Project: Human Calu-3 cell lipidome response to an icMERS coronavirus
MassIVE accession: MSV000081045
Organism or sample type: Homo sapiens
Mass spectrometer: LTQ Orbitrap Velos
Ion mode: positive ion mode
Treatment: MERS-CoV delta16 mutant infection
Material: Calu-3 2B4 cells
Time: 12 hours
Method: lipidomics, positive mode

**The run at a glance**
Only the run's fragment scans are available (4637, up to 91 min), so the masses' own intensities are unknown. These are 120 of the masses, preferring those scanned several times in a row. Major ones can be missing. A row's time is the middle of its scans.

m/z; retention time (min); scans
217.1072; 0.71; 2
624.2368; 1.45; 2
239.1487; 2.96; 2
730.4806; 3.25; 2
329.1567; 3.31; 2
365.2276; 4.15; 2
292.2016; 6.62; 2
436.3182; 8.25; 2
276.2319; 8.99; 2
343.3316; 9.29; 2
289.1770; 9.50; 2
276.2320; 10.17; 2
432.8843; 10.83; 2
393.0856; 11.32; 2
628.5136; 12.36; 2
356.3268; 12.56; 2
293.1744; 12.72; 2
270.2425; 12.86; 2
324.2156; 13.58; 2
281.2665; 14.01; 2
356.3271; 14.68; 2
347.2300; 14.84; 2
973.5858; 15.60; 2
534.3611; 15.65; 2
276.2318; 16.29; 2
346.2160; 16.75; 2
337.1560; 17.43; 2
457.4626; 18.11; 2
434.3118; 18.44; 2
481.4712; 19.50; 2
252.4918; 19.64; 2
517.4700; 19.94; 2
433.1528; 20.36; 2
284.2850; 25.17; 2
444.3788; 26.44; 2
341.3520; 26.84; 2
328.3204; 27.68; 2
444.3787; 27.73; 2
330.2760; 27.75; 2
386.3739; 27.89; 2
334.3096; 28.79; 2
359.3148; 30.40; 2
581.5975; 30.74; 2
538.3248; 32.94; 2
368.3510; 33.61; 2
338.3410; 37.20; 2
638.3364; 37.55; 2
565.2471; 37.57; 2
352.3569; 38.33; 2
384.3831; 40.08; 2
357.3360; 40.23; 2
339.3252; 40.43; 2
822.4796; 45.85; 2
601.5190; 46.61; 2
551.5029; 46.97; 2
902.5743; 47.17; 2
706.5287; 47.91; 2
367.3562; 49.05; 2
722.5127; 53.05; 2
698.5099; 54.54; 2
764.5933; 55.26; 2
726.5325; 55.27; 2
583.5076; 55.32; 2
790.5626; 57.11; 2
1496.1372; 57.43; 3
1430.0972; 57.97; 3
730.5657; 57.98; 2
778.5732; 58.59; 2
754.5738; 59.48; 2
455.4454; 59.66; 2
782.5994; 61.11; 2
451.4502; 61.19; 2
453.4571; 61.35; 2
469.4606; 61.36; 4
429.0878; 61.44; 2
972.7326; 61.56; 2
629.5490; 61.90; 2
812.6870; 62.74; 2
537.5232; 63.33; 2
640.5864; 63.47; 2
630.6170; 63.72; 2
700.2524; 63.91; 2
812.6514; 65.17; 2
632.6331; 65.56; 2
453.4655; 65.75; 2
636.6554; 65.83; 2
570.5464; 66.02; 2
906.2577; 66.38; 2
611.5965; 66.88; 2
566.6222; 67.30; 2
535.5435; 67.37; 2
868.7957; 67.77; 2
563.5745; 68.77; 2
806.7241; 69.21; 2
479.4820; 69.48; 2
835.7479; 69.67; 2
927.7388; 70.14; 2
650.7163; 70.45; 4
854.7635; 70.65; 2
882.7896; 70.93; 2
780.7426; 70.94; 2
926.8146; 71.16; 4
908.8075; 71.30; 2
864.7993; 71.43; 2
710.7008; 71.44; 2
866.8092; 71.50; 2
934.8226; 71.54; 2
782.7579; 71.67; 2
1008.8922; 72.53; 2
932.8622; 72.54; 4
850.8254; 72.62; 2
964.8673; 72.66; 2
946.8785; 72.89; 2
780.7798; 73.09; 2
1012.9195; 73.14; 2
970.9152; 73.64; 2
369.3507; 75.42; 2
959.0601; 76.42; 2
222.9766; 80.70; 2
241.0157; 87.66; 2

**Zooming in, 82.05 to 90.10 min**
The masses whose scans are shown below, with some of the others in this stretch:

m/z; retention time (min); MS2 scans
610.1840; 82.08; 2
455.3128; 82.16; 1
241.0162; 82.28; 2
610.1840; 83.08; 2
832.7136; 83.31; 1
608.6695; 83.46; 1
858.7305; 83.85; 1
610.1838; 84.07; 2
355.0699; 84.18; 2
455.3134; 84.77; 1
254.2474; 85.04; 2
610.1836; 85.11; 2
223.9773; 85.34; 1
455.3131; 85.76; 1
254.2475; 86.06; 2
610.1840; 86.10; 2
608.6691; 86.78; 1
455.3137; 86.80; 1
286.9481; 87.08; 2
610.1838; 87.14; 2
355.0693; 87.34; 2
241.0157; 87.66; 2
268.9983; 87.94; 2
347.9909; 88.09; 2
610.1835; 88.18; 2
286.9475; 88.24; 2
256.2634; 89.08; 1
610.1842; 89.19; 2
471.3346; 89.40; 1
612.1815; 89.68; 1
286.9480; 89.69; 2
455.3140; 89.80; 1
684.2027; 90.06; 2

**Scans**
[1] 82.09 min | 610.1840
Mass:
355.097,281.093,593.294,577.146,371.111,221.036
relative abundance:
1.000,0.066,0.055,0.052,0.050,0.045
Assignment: Likely siloxane background ion. A better scan would help confirm this. Estimated probability 0.93.

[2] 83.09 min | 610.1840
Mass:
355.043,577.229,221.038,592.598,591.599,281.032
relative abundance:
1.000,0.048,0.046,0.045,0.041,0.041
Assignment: Likely siloxane background ion. A better scan would help confirm this. Estimated probability 0.93.

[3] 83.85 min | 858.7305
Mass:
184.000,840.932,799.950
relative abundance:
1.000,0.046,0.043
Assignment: A weak lead: PC O-42:1, C50H100NO7P, [M+H]+. A better scan would help confirm this. Estimated probability 0.69.
Annotated peaks: m/z 184.000 C3H7NO6P+

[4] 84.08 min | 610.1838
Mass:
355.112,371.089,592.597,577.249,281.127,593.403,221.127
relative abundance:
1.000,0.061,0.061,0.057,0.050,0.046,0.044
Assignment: Likely siloxane background ion. A better scan would help confirm this. Estimated probability 0.93.

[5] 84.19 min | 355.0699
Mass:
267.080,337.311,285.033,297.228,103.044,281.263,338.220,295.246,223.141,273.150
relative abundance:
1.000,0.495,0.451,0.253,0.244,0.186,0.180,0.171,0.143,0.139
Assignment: Likely siloxane background ion. A better scan would help confirm this. Estimated probability 0.93.

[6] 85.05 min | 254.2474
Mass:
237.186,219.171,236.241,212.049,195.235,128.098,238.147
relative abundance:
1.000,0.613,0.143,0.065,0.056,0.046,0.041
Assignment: Ion formula C16H32NO+; adduct and structure open. A better scan would help confirm this. Some main peaks are unassigned, so the spectrum may be mixed.

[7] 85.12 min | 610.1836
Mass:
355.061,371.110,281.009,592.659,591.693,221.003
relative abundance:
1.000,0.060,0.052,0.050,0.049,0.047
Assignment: Likely siloxane background ion. A better scan would help confirm this. Estimated probability 0.93.

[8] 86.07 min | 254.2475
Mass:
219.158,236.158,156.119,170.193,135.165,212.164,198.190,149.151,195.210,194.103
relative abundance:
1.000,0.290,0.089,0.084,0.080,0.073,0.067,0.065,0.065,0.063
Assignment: Ion formula C16H32NO+; adduct and structure open. A better scan would help confirm this. Some main peaks are unassigned, so the spectrum may be mixed.

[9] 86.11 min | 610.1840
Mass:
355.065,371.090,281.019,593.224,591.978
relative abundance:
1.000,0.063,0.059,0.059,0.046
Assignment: Likely siloxane background ion. A better scan would help confirm this. Estimated probability 0.93.

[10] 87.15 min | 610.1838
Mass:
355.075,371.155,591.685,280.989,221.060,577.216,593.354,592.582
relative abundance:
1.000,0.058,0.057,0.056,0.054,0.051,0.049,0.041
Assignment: Likely siloxane background ion. A better scan would help confirm this. Estimated probability 0.93.

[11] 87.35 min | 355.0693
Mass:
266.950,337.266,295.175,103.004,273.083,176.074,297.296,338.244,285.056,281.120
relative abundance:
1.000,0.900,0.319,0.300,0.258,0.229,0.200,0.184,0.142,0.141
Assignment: Likely siloxane background ion. A better scan would help confirm this. Estimated probability 0.93.

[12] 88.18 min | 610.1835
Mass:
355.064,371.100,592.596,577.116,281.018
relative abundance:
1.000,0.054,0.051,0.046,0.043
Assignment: Likely siloxane background ion. A better scan would help confirm this. Estimated probability 0.93.

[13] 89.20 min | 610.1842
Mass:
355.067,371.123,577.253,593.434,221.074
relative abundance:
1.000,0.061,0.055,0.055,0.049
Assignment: Likely siloxane background ion. A better scan would help confirm this. Estimated probability 0.93.

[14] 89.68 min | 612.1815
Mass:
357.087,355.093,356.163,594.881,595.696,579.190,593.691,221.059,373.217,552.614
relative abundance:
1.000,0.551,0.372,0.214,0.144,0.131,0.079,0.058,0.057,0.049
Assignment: Tentative formulas, best first: C29H30N3O12+, score 0.11.

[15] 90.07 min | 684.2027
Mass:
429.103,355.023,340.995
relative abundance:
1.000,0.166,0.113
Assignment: Likely siloxane background ion. A better scan would help confirm this. Estimated probability 0.93.

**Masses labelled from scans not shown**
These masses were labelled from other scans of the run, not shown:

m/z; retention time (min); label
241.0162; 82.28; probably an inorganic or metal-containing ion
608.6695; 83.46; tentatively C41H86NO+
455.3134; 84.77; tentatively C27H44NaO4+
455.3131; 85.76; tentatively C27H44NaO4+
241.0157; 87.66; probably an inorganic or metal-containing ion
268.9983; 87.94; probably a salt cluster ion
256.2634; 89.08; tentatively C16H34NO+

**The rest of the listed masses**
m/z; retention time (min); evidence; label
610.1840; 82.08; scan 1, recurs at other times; probably a siloxane background ion (perhaps background, or a peak's tail)
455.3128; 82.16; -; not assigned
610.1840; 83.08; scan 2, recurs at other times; probably a siloxane background ion (perhaps background, or a peak's tail)
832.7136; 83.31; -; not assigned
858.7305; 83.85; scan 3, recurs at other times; tentatively PC O-42:1, C50H100NO7P [M+H]+ (perhaps background, or a peak's tail)
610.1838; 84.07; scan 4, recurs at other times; probably a siloxane background ion (perhaps background, or a peak's tail)
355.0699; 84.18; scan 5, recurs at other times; probably a siloxane background ion (perhaps background, or a peak's tail)
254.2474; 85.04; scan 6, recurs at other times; probably C16H32NO+ (the spectrum may be mixed) (perhaps background, or a peak's tail)
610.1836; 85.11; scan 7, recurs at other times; probably a siloxane background ion (perhaps background, or a peak's tail)
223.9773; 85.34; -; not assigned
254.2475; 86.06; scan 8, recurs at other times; probably C16H32NO+ (the spectrum may be mixed) (perhaps background, or a peak's tail)
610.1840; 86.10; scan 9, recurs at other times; probably a siloxane background ion (perhaps background, or a peak's tail)
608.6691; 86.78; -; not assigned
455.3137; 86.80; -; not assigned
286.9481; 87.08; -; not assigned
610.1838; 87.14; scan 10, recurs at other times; probably a siloxane background ion (perhaps background, or a peak's tail)
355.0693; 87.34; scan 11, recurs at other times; probably a siloxane background ion (perhaps background, or a peak's tail)
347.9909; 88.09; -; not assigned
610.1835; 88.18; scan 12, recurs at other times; probably a siloxane background ion (perhaps background, or a peak's tail)
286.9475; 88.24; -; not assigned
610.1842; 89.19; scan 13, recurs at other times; probably a siloxane background ion (perhaps background, or a peak's tail)
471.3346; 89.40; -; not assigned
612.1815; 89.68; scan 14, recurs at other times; not assigned (perhaps background, or a peak's tail)
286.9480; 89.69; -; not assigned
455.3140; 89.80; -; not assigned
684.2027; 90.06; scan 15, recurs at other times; probably a siloxane background ion (perhaps background, or a peak's tail)